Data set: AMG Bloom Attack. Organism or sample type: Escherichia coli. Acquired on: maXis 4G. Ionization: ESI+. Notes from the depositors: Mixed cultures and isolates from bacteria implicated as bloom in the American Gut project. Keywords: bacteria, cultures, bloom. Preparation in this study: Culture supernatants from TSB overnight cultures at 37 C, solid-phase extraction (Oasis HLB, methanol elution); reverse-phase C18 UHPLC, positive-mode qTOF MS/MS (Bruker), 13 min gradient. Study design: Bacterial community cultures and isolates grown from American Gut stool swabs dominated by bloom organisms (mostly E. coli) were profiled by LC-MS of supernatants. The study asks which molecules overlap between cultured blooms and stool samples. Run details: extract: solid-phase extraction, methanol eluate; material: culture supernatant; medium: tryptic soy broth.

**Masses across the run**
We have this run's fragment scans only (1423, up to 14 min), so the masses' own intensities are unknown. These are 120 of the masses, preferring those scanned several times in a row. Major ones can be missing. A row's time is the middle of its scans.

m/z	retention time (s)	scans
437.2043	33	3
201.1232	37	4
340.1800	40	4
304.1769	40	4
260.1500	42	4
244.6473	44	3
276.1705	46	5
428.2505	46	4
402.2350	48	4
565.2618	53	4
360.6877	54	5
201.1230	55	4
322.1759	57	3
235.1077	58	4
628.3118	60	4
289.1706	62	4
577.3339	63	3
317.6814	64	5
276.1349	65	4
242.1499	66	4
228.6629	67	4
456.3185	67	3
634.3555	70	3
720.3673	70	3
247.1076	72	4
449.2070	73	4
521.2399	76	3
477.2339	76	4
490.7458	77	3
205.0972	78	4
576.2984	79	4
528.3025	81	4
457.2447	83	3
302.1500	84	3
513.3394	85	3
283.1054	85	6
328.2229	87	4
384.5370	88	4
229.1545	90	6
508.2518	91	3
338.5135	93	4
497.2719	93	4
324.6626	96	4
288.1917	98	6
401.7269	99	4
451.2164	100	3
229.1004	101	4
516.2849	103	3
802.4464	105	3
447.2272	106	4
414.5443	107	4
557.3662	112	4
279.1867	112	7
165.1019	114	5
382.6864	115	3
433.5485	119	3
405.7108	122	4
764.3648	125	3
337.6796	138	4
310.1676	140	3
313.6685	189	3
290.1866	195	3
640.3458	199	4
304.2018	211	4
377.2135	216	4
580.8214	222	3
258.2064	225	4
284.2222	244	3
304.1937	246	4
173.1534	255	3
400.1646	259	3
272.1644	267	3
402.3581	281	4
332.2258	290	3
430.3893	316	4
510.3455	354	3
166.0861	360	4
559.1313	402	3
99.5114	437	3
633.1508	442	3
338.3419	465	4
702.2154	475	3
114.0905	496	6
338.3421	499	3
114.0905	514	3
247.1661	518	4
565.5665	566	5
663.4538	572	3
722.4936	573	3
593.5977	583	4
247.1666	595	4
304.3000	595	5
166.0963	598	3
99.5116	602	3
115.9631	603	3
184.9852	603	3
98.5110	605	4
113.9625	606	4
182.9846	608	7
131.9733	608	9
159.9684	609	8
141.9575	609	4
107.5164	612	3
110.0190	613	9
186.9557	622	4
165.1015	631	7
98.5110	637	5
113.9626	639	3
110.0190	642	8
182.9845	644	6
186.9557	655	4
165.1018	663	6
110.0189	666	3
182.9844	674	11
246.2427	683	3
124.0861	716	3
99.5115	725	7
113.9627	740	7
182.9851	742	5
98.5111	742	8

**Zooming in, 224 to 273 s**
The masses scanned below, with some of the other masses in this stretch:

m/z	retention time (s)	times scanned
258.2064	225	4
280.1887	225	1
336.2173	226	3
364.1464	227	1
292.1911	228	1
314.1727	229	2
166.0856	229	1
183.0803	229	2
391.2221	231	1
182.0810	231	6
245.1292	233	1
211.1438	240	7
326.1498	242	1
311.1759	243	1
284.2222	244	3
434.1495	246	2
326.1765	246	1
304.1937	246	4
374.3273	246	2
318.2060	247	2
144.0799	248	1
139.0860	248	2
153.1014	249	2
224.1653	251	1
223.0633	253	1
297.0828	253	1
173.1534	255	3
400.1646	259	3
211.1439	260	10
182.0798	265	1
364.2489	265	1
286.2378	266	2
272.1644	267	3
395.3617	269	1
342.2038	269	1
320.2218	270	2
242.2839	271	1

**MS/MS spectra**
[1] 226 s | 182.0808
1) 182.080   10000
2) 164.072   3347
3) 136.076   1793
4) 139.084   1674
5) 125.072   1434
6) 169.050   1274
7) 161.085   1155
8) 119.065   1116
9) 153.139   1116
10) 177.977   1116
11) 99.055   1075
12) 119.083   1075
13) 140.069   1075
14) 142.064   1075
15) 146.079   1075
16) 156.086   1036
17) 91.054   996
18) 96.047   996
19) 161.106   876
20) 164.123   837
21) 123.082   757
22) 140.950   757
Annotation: Ion formula probably C9H12NO3+. May be an in-source fragment.

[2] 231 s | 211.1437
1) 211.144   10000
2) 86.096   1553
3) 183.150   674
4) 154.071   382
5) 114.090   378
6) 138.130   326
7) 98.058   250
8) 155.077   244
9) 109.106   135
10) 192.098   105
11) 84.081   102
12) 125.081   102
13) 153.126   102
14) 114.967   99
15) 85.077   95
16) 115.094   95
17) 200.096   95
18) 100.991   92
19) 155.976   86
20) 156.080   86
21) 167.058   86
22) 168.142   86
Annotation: Tentatively Cyclo(proline-leucine), CC(C)CC1NC(=O)C2CCCN2C1=O or a related isomer (C11H18N2O2, [M+H]+). Class: Carboxylic acids and derivatives.
Peaks: 211.144 = C11H19N2O2+ (precursor); 153.126 = C10H17O+ loss of CH2N2O; 114.090 = C6H12NO+ loss of C5H7NO; 98.058 = C5H8NO+; 86.096 = C5H12N+; 84.081 = C5H10N+

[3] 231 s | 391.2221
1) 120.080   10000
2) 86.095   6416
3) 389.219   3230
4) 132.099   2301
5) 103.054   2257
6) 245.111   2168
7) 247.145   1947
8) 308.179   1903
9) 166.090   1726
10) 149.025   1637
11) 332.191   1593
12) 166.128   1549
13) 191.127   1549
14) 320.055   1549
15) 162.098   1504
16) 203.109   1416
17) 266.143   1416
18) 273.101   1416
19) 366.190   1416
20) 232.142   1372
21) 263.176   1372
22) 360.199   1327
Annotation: Fragments with one fitting formula: 86.095 C5H12N+. Commonly read as 86.095 (leucine or isoleucine immonium), though other structures fit. No formula scored well. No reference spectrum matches.

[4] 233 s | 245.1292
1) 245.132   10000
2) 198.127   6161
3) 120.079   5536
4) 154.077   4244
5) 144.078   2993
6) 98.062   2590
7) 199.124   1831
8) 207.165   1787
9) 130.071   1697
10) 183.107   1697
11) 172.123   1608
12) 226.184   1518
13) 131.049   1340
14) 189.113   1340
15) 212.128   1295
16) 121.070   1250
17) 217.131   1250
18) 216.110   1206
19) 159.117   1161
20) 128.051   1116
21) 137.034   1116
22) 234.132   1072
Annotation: Neutral losses: CH2O2 to 199.124. Ranked ion formulas (unconfirmed): C14H17N2O2+ 0.89. Assuming C14H17N2O2+: assigned ions: 217.131 C13H17N2O+, 199.124 C13H15N2+, 159.117 C12H15+, 137.034 C6H5N2O2+, 131.049 C9H7O+, 120.079 C8H10N+. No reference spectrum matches.

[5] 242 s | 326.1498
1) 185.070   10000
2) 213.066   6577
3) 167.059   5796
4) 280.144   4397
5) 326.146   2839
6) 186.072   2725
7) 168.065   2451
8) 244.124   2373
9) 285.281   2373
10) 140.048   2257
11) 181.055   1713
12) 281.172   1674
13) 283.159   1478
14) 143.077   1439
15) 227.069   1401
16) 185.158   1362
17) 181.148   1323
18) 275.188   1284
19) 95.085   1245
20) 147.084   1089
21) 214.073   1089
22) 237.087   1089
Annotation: Ion C18H20N3O3+, likely [M+H]+ of C18H19N3O3; structure open.
Peaks: 326.146 = C18H20N3O3+ (precursor); 280.144 = C17H18N3O+ loss of CH2O2; 227.069 = C14H11O3+ loss of C4H9N3; 213.066 = C12H9N2O2+; 185.070 = C11H9N2O+; 167.059 = C11H7N2+; 140.048 = C10H6N+; 95.085 = C7H11+

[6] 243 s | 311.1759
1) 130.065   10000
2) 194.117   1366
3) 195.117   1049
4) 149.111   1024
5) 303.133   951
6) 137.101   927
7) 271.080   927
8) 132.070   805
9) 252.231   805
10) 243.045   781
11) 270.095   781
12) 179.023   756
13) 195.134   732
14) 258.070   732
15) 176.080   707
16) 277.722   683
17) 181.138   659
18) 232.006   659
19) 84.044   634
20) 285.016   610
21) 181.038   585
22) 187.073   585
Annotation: Ion C19H23N2O2+, likely [M+H]+ of C19H22N2O2; structure open.
Peaks: 195.117 = C15H15+; 194.117 = C11H16NO2+; 187.073 = C12H11O2+; 130.065 = C9H8N+; 84.044 = C4H6NO+

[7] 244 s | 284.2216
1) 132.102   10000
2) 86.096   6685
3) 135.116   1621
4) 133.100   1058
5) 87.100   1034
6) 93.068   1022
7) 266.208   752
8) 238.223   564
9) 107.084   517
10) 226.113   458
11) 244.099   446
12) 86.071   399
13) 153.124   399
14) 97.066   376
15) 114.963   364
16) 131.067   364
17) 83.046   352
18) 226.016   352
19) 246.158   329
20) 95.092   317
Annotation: Ion formula C16H30NO3+; adduct and structure open. Class: Carboxylic acids and derivatives.
Peaks: 266.208 = C16H28NO2+ loss of H2O; 135.116 = C10H15+; 133.100 = C10H13+; 132.102 = C6H14NO2+; 107.084 = C8H11+; 93.068 = C7H9+; 86.096 = C5H12N+

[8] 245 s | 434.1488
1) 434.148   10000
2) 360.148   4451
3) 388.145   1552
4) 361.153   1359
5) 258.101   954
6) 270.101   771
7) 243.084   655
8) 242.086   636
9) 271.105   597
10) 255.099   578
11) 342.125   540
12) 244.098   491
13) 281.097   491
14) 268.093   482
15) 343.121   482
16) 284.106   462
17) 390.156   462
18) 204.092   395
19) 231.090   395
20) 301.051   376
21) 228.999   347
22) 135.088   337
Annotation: Neutral losses: CO2 to 390.156, C2H2O3 to 360.148. No formula scored well. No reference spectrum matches.

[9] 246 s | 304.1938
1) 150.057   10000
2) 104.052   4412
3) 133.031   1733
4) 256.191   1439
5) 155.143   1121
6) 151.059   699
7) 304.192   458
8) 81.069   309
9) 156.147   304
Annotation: Level 3: C15H29NO3S | [M+H]+ | CCCCCCCCCC(=O)NC(CCSC)C(=O)O or isomer.
Peaks: 304.192 = C15H30NO3S+ (precursor); 256.191 = C14H26NO3+ loss of CH4S; 155.143 = C10H19O+; 150.057 = C5H12NO2S+; 133.031 = C5H9O2S+; 104.052 = C4H10NS+; 81.069 = C6H9+

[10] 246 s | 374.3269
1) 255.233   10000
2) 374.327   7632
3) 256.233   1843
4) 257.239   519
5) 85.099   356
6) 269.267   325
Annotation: Tentatively bis(2-hydroxyethyl)-methyl-(2-tetradecanoyloxyethyl)azanium, CCCCCCCCCCCCCC(=O)OCC[N+](C)(CCO)CCO or a related isomer (C21H44NO4, [M]+). A better scan would help confirm this.
Peaks: 374.327 = C21H44NO4+ (precursor); 255.233 = C16H31O2+

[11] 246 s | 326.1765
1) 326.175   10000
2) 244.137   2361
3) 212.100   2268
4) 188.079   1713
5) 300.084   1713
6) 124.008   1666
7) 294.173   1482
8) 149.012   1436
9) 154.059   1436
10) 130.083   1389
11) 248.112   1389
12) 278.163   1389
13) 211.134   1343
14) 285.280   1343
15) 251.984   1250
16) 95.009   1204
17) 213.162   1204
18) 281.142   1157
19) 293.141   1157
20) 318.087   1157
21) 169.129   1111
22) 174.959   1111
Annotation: Elutes with scan 9, and together they fit one molecule, C15H29NO3S, as [M+H]+ there and [M+Na]+ here. So this ion is probably C15H29NNaO3S+.

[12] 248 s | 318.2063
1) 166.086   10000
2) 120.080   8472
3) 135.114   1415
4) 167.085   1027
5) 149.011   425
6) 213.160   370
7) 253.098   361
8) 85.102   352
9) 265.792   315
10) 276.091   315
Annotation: Ion formula C19H28NO3+; adduct and structure open. Class: Carboxylic acids and derivatives.
Peaks: 167.085 = C13H11+; 166.086 = C9H12NO2+; 135.114 = C10H15+; 120.080 = C8H10N+

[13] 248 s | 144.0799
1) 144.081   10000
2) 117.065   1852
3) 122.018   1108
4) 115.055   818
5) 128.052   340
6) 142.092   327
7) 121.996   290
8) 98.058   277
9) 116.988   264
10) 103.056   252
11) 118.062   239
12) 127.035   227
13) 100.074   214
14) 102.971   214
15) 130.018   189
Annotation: Ion formula C10H10N+; adduct and structure open. A better scan would help confirm this.

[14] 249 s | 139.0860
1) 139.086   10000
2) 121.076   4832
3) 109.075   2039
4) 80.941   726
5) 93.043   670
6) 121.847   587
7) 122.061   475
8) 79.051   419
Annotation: Ion C7H11N2O+, likely [M+H]+ of C7H10N2O; structure open.
Ranked candidates for C7H10N2O [M+H]+: 0.22 2-(3-methylpyrazin-2-yl)ethanol, Cc1nccnc1CCO; 0.21 2-(6-methylpyrazin-2-yl)ethanol, Cc1cncc(CCO)n1; 0.05 2-(5-methylpyrazin-2-yl)ethanol, Cc1cnc(CCO)cn1; 0.03 3-(2-methyl-1H-imidazol-5-yl)prop-2-en-1-ol, Cc1ncc(C=CCO)[nH]1; 0.49 other
Peaks: 139.086 = C7H11N2O+ (precursor); 122.061 = C7H8NO+ loss of NH3; 121.076 = C7H9N2+ loss of H2O; 109.075 = C6H9N2+ loss of CH2O; 93.043 = C5H5N2+ loss of C2H6O

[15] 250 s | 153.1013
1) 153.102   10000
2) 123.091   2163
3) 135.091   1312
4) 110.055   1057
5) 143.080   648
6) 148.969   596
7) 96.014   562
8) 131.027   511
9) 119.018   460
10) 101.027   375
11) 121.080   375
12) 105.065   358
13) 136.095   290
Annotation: Ion formula C8H13N2O+; adduct and structure open. A better scan would help confirm this.

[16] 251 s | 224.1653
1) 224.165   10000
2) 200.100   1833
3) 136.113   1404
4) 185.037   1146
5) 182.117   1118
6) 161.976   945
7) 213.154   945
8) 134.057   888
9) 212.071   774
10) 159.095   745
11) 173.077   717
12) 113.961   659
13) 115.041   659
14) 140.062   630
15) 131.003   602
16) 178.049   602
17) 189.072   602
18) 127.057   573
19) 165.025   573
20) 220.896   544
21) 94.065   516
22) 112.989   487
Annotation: Neutral losses: C3H6 to 182.117. Fragments with one fitting formula: 94.065 C6H8N+. No formula scored well. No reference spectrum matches.

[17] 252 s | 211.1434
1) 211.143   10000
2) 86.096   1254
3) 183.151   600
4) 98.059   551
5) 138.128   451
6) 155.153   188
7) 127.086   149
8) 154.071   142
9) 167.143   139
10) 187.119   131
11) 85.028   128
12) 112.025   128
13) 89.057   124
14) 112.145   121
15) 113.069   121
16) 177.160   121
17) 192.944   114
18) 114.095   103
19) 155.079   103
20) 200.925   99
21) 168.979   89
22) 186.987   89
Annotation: Tentatively Cyclo(proline-leucine), CC(C)CC1NC(=O)C2CCCN2C1=O or a related isomer (C11H18N2O2, [M+H]+). Class: Carboxylic acids and derivatives.
Peaks: 211.143 = C11H19N2O2+ (precursor); 155.153 = C9H19N2+ loss of C2O2; 138.128 = C9H16N+ loss of C2H3NO2; 127.086 = C6H11N2O+ loss of C5H8O; 113.069 = C5H9N2O+ loss of C6H10O; 98.059 = C5H8NO+; 86.096 = C5H12N+; 85.028 = C4H5O2+

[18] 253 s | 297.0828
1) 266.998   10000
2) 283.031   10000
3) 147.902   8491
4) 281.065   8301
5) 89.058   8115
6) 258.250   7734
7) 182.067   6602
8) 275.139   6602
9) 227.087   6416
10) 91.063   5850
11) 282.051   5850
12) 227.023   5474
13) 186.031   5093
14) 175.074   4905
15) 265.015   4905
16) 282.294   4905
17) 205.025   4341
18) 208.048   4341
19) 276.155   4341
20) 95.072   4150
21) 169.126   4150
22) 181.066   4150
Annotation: Fragments with one fitting formula: 89.058 C4H9O2+. Commonly read as 89.058 (polyethylene glycol unit), though other structures fit. No formula scored well. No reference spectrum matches.

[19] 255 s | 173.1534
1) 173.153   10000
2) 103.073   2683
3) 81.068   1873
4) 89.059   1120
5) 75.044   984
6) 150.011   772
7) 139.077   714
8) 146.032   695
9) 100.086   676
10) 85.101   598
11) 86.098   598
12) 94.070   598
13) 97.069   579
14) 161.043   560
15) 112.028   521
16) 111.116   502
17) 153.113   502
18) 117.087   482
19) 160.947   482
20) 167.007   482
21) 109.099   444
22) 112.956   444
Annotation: Fragments with one fitting formula: 111.116 C8H15+, 89.059 C4H9O2+, 85.101 C6H13+, 75.044 C3H7O2+. Commonly read as 89.059 (polyethylene glycol unit), though other structures fit. No formula scored well. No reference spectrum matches.

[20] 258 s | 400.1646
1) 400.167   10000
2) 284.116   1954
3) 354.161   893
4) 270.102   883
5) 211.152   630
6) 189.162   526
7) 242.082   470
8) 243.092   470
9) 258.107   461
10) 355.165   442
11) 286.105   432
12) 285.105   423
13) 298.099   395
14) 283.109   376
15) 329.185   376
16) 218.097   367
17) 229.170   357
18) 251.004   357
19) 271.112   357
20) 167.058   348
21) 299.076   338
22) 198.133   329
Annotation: No formula scored well. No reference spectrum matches.

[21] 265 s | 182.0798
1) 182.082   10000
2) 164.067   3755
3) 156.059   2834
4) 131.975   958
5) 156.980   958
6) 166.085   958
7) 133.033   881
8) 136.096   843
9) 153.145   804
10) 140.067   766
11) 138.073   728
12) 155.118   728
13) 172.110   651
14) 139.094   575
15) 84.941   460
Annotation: Ion formula probably C9H12NO3+. A better scan would help confirm this.

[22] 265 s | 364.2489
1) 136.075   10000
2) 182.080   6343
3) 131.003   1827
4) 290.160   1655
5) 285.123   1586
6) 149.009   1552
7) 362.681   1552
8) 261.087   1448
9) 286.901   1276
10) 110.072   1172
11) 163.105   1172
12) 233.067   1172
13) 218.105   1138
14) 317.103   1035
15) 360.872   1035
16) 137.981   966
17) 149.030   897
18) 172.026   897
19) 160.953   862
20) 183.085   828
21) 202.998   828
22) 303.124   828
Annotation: Ion formula probably C21H34NO4+. Class: Carboxylic acids and derivatives.
Ranked candidates for C21H33NO4 [M+H]+: 0.09 N-Dodecanoyl-Tyrosine, CCCCCCCCCCCC(=O)NC(Cc1ccc(O)cc1)C(=O)O; 0.91 other
Peaks: 182.080 = C9H12NO3+; 136.075 = C8H10NO+

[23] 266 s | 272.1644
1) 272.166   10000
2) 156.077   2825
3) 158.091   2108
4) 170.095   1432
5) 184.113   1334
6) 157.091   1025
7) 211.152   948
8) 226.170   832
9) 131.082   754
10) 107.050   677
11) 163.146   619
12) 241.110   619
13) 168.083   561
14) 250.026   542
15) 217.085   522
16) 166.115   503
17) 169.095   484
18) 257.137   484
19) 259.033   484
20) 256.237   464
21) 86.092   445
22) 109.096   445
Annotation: Ion formula probably C17H22NO2+.

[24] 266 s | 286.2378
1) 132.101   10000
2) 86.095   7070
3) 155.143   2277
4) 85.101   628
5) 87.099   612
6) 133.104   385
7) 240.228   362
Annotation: Tentatively 2-(decanoylamino)hexanoic acid, CCCCCCCCCC(=O)NC(CCCC)C(=O)O or a related isomer (C16H31NO3, [M+H]+). Class: Carboxylic acids and derivatives.
Peaks: 155.143 = C10H19O+; 132.101 = C6H14NO2+; 86.095 = C5H12N+; 85.101 = C6H13+

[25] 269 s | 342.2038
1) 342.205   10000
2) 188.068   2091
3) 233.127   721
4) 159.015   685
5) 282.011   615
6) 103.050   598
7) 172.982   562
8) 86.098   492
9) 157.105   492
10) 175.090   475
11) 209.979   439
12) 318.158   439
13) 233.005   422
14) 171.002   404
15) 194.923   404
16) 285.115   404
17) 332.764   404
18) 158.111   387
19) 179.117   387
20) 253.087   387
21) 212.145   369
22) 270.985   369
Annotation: Ion formula C19H29NNaO3+; adduct and structure open. This ion alone may not settle the call.

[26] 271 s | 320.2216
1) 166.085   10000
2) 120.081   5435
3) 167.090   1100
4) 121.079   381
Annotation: Tentatively Phe-C10:0, CCCCCCCCCC(=O)NC(Cc1ccccc1)C(=O)O or a related isomer (C19H29NO3, [M+H]+). A better scan would help confirm this.
Ranked candidates for C19H29NO3 [M+H]+: 0.41 Phe-C10:0, CCCCCCCCCC(=O)NC(Cc1ccccc1)C(=O)O; 0.59 other
Peaks: 166.085 = C9H12NO2+; 120.081 = C8H10N+

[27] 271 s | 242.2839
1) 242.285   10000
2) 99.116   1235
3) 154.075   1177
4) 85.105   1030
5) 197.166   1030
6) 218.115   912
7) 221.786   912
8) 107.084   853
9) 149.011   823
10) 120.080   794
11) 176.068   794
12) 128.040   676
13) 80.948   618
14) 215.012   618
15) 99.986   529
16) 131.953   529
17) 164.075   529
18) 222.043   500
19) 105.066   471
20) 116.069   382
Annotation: Ion formula probably C16H36N+.

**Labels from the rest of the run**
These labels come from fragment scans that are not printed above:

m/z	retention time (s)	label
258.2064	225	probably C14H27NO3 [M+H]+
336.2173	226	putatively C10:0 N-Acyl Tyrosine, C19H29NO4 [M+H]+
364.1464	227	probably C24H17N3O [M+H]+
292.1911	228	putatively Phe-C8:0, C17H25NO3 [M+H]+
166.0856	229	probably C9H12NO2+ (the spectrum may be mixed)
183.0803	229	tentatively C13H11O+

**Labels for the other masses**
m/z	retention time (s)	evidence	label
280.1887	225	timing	probably [M+Na]+ of the molecule that gives 258.2064 (C14H27NO3)
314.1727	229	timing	probably [M+Na]+ of the molecule that gives 292.1911 (putatively Phe-C8:0)
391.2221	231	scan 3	no label
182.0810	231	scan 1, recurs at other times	tentatively C9H12NO3+ (perhaps background, or a peak's tail)
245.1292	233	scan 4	no label
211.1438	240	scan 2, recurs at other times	tentatively Cyclo(proline-leucine) or an isomer, C11H18N2O2 [M+H]+ (perhaps background, or a peak's tail)
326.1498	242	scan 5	probably C18H19N3O3 [M+H]+
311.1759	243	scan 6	probably C19H22N2O2 [M+H]+
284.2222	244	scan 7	C16H30NO3+
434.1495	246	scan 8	no label
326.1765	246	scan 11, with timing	probably [M+Na]+ of the molecule that gives 304.1937 (tentatively CCCCCCCCCC(=O)NC(CCSC)C(=O)O or an isomer)
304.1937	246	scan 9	tentatively CCCCCCCCCC(=O)NC(CCSC)C(=O)O or an isomer, C15H29NO3S [M+H]+
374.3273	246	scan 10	tentatively bis(2-hydroxyethyl)-methyl-(2-tetradecanoyloxyethyl)azanium or an isomer, C21H44NO4 [M]+, usually a lab contaminant
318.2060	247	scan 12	C19H28NO3+
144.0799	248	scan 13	probably C10H10N+
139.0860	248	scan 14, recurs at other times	probably C7H10N2O [M+H]+ (perhaps background, or a peak's tail)
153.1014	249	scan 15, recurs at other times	probably C8H13N2O+ (perhaps background, or a peak's tail)
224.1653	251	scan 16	no label
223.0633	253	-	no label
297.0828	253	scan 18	no label
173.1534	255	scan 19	no label
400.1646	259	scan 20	no label
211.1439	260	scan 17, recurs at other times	tentatively Cyclo(proline-leucine) or an isomer, C11H18N2O2 [M+H]+ (perhaps background, or a peak's tail)
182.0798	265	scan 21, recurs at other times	tentatively C9H12NO3+ (perhaps background, or a peak's tail)
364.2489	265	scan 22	tentatively C21H34NO4+
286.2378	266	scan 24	tentatively 2-(decanoylamino)hexanoic acid or an isomer, C16H31NO3 [M+H]+
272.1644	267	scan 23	tentatively C17H22NO2+
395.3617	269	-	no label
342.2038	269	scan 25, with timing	probably [M+Na]+ of the molecule that gives 320.2218 (tentatively Phe-C10:0 or an isomer)
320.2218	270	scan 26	tentatively Phe-C10:0 or an isomer, C19H29NO3 [M+H]+
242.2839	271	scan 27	tentatively C16H36N+

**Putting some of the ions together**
- At 225 s, 2 masses probably come from one molecule, C14H27NO3: 258.2064 [M+H]+ and 280.1887 [M+Na]+.
- At 228 s, 2 masses probably come from one molecule, putatively Phe-C8:0 (C17H25NO3): 292.1911 [M+H]+ and 314.1727 [M+Na]+.
- At 246 s, 2 masses probably come from one molecule, tentatively CCCCCCCCCC(=O)NC(CCSC)C(=O)O or an isomer (C15H29NO3S): 304.1937 [M+H]+ and 326.1765 [M+Na]+.
- At 270 s, 2 masses probably come from one molecule, tentatively Phe-C10:0 or an isomer (C19H29NO3): 320.2218 [M+H]+ and 342.2038 [M+Na]+.